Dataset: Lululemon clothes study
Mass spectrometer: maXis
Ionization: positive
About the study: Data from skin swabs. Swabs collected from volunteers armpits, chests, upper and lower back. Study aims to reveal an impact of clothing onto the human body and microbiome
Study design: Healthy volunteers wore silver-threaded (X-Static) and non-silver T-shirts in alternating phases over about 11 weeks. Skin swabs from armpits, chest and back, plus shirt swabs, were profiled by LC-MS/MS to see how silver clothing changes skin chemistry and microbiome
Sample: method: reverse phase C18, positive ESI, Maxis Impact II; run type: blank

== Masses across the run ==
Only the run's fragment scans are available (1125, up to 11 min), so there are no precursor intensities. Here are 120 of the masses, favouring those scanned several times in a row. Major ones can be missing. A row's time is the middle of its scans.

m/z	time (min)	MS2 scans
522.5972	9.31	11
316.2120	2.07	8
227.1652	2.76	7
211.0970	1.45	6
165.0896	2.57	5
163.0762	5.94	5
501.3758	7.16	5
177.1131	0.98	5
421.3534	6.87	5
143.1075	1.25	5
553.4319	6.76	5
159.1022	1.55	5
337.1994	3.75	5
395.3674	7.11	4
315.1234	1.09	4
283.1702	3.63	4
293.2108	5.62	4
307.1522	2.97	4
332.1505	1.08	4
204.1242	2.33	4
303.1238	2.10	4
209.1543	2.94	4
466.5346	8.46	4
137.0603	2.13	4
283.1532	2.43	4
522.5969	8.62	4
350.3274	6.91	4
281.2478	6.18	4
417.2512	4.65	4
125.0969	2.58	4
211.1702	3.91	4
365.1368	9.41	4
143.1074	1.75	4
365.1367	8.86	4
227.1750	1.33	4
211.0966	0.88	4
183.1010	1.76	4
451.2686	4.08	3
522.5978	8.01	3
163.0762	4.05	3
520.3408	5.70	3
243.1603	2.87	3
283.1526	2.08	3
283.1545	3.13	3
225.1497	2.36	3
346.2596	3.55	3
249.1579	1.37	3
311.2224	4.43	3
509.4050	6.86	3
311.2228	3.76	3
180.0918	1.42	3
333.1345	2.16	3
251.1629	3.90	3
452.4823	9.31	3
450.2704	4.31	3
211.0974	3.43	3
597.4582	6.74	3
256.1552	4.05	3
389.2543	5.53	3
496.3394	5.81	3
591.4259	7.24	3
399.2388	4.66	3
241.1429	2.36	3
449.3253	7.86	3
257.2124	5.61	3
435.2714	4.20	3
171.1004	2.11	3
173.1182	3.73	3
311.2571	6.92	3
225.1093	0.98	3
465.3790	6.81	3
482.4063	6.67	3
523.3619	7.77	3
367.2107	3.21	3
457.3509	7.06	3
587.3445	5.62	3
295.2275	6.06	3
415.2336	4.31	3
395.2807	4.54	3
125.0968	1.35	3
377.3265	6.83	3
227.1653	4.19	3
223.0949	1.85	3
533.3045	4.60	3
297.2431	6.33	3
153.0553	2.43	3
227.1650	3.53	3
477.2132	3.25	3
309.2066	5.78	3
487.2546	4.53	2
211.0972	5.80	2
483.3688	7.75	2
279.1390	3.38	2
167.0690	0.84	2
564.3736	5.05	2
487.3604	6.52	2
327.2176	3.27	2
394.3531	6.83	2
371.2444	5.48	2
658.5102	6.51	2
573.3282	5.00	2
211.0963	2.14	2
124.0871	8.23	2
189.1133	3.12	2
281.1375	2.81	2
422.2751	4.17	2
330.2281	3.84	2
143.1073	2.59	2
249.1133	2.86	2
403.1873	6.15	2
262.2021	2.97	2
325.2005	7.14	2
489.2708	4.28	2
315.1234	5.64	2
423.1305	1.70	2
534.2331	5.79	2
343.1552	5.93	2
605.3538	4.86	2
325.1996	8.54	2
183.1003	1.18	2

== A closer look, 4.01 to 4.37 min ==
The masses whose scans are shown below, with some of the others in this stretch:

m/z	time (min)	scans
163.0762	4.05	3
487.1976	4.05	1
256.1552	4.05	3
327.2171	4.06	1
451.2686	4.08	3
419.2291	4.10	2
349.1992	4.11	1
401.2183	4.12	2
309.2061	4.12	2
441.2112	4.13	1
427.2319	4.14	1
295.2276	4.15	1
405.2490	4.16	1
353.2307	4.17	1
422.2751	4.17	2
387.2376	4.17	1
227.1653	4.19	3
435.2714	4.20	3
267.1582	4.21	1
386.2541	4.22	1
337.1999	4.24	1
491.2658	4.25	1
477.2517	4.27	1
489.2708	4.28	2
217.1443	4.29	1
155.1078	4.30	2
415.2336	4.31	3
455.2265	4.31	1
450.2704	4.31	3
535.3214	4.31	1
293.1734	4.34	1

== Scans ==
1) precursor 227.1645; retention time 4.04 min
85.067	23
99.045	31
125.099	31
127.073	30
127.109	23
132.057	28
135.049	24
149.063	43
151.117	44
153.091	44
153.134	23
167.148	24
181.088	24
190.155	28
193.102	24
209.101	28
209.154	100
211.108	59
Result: Tentative composition C13H23O3+.

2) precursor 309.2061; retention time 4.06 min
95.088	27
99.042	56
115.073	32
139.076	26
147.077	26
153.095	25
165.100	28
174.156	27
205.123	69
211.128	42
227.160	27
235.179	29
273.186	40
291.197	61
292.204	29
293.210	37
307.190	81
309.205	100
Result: Tentative composition C18H29O4+.

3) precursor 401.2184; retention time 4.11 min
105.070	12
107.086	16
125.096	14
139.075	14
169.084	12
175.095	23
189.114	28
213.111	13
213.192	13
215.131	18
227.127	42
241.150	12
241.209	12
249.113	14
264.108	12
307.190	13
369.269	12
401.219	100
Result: Tentative composition C20H33O8+. Another ion of the same compound would help confirm this.
Assigned peaks:
- m/z 401.219 C20H33O8+ (precursor)
- m/z 307.190 C18H27O4+ (C2H6O4 lost)
- m/z 227.127 C12H19O4+ (C8H14O4 lost)
- m/z 213.111 C11H17O4+ (C9H16O4 lost)
- m/z 189.114 C9H17O4+
- m/z 175.095 C8H15O4+
- m/z 169.084 C9H13O3+
- m/z 139.075 C8H11O2+
- m/z 125.096 C8H13O+
- m/z 107.086 C8H11+
- m/z 105.070 C8H9+

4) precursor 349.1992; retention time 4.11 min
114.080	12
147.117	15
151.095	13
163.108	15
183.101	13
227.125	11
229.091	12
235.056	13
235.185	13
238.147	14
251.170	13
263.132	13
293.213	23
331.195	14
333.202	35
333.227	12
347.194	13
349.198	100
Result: Tentative composition C20H29O5+. This scan alone may not settle the call. Some main peaks are unassigned, so the spectrum may be mixed.

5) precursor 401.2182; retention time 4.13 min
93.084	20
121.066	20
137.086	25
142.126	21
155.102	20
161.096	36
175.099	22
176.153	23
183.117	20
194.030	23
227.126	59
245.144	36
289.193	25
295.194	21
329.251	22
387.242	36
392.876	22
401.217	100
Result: Tentative composition C20H33O8+. Another ion of the same compound would help confirm this. Some main peaks are unassigned, so the spectrum may be mixed.

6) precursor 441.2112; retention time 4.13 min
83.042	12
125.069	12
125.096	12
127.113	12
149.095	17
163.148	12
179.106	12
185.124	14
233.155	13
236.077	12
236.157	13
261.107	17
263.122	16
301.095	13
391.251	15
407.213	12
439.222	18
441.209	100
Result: Tentative composition C20H34NaO9+. Another ion of the same compound would help confirm this.
Assigned peaks:
- m/z 441.209 C20H34NaO9+ (precursor)
- m/z 301.095 C13H17O8+
- m/z 233.155 C15H21O2+
- m/z 127.113 C8H15O+
- m/z 125.096 C8H13O+

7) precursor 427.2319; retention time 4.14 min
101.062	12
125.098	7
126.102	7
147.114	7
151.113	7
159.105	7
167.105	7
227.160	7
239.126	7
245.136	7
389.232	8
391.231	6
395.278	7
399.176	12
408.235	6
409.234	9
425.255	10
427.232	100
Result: Composition C20H36NaO8+; not identified further. Another ion of the same compound would help confirm this.

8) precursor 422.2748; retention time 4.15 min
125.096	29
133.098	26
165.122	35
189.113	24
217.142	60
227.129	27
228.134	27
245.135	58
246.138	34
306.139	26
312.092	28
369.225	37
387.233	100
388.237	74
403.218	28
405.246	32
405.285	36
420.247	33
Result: Composition C20H40NO8+; not identified further. This scan alone may not settle the call.

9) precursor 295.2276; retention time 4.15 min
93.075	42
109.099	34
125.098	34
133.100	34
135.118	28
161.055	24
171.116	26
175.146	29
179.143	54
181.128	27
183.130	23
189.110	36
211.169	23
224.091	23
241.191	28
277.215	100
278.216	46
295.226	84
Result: Tentative composition C18H31O3+.

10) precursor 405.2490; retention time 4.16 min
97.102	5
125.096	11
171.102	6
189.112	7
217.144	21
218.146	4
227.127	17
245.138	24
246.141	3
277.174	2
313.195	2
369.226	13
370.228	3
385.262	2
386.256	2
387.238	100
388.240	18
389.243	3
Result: Tentative composition C20H37O8+.
Assigned peaks:
- m/z 387.238 C20H35O7+ (H2O lost)
- m/z 369.226 C20H33O6+ (2 H2O lost)
- m/z 245.138 C12H21O5+ (C8H16O3 lost)
- m/z 227.127 C12H19O4+ (C8H18O4 lost)
- m/z 217.144 C11H21O4+ (C9H16O4 lost)
- m/z 189.112 C9H17O4+
- m/z 171.102 C9H15O3+
- m/z 125.096 C8H13O+
- m/z 97.102 C7H13+

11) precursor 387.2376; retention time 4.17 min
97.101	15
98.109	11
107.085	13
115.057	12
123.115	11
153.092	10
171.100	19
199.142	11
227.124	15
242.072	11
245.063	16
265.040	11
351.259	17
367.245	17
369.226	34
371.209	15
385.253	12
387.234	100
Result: Composition C20H35O7+; not identified further. Another ion of the same compound would help confirm this.

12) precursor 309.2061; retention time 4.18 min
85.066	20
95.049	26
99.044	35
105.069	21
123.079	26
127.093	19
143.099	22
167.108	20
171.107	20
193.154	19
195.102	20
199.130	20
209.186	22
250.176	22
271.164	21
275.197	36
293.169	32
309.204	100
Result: Tentative composition C18H29O4+.

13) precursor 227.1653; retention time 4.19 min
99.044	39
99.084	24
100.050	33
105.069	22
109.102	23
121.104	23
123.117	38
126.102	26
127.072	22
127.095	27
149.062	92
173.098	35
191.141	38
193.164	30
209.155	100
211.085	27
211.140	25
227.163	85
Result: Tentative composition C13H23O3+. Some main peaks are unassigned, so the spectrum may be mixed.

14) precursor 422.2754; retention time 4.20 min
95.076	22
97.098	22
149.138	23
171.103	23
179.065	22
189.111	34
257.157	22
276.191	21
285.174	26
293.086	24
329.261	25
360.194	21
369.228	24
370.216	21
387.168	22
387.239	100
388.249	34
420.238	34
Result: Tentative composition C21H38F2NO5+. This scan alone may not settle the call.
Assigned peaks:
- m/z 388.249 C20H35FNO5+ (CH3F lost)
- m/z 387.239 C21H33F2O4+ (H2O + NH3 lost)
- m/z 370.216 C20H30F2NO3+
- m/z 369.228 C21H31F2O3+ (2 H2O + NH3 lost)
- m/z 360.194 C18H28F2NO4+
- m/z 179.065 C11H9F2+
- m/z 171.103 C9H15O3+

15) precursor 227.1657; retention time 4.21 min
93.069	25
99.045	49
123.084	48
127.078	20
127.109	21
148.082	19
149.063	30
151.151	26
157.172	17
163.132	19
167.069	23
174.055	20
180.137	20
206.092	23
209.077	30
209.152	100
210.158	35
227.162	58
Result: Tentative composition C13H23O3+. Some main peaks are unassigned, so the spectrum may be mixed.

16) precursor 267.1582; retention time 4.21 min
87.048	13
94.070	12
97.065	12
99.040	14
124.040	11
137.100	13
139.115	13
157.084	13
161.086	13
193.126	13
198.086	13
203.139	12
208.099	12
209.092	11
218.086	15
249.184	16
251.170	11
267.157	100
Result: Tentative composition C15H23O4+. This scan alone may not settle the call. Some main peaks are unassigned, so the spectrum may be mixed.

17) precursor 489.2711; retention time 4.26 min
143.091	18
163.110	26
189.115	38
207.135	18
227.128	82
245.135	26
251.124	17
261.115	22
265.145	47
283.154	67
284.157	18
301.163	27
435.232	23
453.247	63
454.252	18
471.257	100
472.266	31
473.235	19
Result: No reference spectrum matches. Formula candidates: C25H37N4O6+ 0.23. Neutral losses: 2 H2O to 453.247.

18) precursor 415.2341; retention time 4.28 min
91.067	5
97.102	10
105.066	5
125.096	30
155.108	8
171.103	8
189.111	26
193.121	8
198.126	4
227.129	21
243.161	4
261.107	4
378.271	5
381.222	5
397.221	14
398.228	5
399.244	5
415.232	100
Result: Composition C21H35O8+; not identified further. Possibly formed in the source.
Assigned peaks:
- m/z 415.232 C21H35O8+ (precursor)
- m/z 397.221 C21H33O7+ (H2O lost)
- m/z 243.161 C13H23O4+ (C8H12O4 lost)
- m/z 227.129 C12H19O4+ (C9H16O4 lost)
- m/z 193.121 C12H17O2+
- m/z 189.111 C9H17O4+
- m/z 171.103 C9H15O3+
- m/z 155.108 C9H15O2+
- m/z 125.096 C8H13O+
- m/z 97.102 C7H13+

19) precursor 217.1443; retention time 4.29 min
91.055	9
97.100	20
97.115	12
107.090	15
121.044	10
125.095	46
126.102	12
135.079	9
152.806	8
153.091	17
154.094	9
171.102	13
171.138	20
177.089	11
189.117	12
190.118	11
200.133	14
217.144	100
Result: Likely formula C11H20O4 ([M+H]+, ion C11H21O4+).

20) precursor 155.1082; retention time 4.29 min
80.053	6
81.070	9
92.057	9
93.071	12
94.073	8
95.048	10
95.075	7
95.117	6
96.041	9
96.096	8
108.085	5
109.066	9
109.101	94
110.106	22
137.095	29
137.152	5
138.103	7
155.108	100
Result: Likely formula C9H14O2 ([M+H]+, ion C9H15O2+). This scan alone may not settle the call.
Assigned peaks:
- m/z 155.108 C9H15O2+ (precursor)
- m/z 137.095 C9H13O+ (H2O lost)
- m/z 109.101 C8H13+ (CH2O2 lost)
- m/z 109.066 C7H9O+ (C2H6O lost)
- m/z 95.048 C6H7O+ (C3H8O lost)
- m/z 93.071 C7H9+ (C2H6O2 lost)
- m/z 81.070 C6H9+ (C3H6O2 lost)
Chance of each structure for C9H14O2 [M+H]+:
- 4-methyl-2-propan-2-yl-2,3-dihydropyran-6-one, CC1=CC(=O)OC(C(C)C)C1 (0.30)
- 2-nonen-4-olide, CCCCCC1C=CC(=O)O1 (0.13)
- 2-butan-2-yl-2,3-dihydropyran-6-one, CCC(C)C1CC=CC(=O)O1 (0.03)
- 2-butyl-3-methyl-2H-furan-5-one, CCCCC1OC(=O)C=C1C (0.03)
- 2-(3-methylcyclohexen-1-yl)acetic acid, CC1C=C(CC(=O)O)CCC1 (0.03)
- none of these (0.48)

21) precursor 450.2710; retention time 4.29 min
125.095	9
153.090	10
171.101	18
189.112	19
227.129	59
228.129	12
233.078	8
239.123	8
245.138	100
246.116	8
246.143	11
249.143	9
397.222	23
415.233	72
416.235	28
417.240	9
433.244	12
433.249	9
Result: Tentative composition C21H40NO9+.
Assigned peaks:
- m/z 433.244 C21H37O9+ (NH3 lost)
- m/z 415.233 C21H35O8+ (H2O + NH3 lost)
- m/z 397.222 C21H33O7+ (2 H2O + NH3 lost)
- m/z 245.138 C12H21O5+
- m/z 227.129 C12H19O4+
- m/z 189.112 C9H17O4+
- m/z 171.101 C9H15O3+
- m/z 153.090 C9H13O2+
- m/z 125.095 C8H13O+

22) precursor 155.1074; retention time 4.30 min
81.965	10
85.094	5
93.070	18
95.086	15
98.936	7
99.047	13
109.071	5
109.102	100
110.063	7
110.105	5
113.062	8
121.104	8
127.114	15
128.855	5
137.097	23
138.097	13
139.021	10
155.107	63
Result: Likely formula C9H14O2 ([M+H]+, ion C9H15O2+). This scan alone may not settle the call.
Assigned peaks:
- m/z 155.107 C9H15O2+ (precursor)
- m/z 137.097 C9H13O+ (H2O lost)
- m/z 109.102 C8H13+ (CH2O2 lost)
- m/z 95.086 C7H11+ (C2H4O2 lost)
- m/z 93.070 C7H9+ (C2H6O2 lost)
Chance of each structure for C9H14O2 [M+H]+:
- 4-methyl-2-propan-2-yl-2,3-dihydropyran-6-one, CC1=CC(=O)OC(C(C)C)C1 (0.34)
- 2-nonen-4-olide, CCCCCC1C=CC(=O)O1 (0.14)
- 2-butan-2-yl-2,3-dihydropyran-6-one, CCC(C)C1CC=CC(=O)O1 (0.03)
- 2-butyl-3-methyl-2H-furan-5-one, CCCCC1OC(=O)C=C1C (0.03)
- 2-(3-methylcyclohexen-1-yl)acetic acid, CC1C=C(CC(=O)O)CCC1 (0.03)
- none of these (0.43)

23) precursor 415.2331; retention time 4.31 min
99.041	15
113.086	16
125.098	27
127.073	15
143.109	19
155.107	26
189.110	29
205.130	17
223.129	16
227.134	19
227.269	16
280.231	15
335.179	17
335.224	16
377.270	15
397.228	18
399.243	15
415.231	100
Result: Composition C21H35O8+; not identified further. This scan alone may not settle the call. Some main peaks are unassigned, so the spectrum may be mixed.

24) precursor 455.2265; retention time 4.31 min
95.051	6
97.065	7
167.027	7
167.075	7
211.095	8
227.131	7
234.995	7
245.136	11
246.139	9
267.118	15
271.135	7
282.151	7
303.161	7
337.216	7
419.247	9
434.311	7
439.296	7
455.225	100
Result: Tentative composition C21H36NaO9+. Another ion of the same compound would help confirm this.

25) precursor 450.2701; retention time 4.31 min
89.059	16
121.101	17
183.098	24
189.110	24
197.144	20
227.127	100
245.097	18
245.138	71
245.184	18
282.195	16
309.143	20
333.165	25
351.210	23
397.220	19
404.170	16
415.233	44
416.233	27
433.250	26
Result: Composition C21H40NO9+; not identified further. This scan alone may not settle the call.
Assigned peaks:
- m/z 416.233 C20H34NO8+
- m/z 415.233 C21H35O8+ (H2O + NH3 lost)
- m/z 397.220 C21H33O7+ (2 H2O + NH3 lost)
- m/z 245.138 C12H21O5+
- m/z 245.097 C18H13O+
- m/z 227.127 C12H19O4+
- m/z 189.110 C9H17O4+
- m/z 121.101 C9H13+
- m/z 89.059 C4H9O2+

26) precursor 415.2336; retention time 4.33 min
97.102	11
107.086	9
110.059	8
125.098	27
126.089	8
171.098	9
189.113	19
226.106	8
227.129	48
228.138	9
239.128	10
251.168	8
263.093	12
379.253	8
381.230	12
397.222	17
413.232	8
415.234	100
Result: Composition C21H35O8+; not identified further. Possibly formed in the source.

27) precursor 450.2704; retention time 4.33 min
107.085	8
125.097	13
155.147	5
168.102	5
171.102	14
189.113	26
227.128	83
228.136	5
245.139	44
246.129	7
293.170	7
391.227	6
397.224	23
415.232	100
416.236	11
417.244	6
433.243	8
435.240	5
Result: Tentative composition C21H40NO9+.
Assigned peaks:
- m/z 433.243 C21H37O9+ (NH3 lost)
- m/z 415.232 C21H35O8+ (H2O + NH3 lost)
- m/z 397.224 C21H33O7+ (2 H2O + NH3 lost)
- m/z 246.129 C18H16N+
- m/z 245.139 C12H21O5+
- m/z 228.136 C15H18NO+
- m/z 227.128 C12H19O4+
- m/z 189.113 C9H17O4+
- m/z 171.102 C9H15O3+
- m/z 168.102 C9H14NO2+
- m/z 125.097 C8H13O+
- m/z 107.085 C8H11+

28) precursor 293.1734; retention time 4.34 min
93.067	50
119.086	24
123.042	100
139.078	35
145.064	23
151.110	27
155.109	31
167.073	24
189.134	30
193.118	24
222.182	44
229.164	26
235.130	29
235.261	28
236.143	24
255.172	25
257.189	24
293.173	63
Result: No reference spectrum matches. Formula: undetermined. Fragments with one fitting formula: 155.109 C9H15O2+.

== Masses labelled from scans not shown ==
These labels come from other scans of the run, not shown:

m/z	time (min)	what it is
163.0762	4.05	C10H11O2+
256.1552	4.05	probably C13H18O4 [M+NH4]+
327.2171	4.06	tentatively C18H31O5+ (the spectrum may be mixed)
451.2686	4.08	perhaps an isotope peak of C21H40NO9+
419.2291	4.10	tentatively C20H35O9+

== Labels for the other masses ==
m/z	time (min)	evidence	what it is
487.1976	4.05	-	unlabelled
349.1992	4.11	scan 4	tentatively C20H29O5+ (the spectrum may be mixed)
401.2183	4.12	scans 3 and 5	tentatively C20H33O8+
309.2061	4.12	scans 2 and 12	tentatively C18H29O4+
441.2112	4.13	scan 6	tentatively C20H34NaO9+
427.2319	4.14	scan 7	probably C20H36NaO8+
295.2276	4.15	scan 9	tentatively C18H31O3+
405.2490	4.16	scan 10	tentatively C20H37O8+
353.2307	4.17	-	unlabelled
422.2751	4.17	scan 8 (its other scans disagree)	probably C20H40NO8+
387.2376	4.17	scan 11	probably C20H35O7+
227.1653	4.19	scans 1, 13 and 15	tentatively C13H23O3+
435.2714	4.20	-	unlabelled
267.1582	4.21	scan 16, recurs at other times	tentatively C15H23O4+ (the spectrum may be mixed) (perhaps background, or a peak's tail)
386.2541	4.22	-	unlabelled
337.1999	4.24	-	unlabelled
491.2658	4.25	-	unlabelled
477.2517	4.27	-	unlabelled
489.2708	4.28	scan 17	unlabelled
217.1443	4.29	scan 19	probably C11H20O4 [M+H]+
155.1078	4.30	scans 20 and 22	probably C9H14O2 [M+H]+
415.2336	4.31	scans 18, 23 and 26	probably C21H35O8+
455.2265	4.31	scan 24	tentatively C21H36NaO9+
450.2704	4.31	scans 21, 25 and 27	tentatively C21H40NO9+
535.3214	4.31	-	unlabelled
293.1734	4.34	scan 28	unlabelled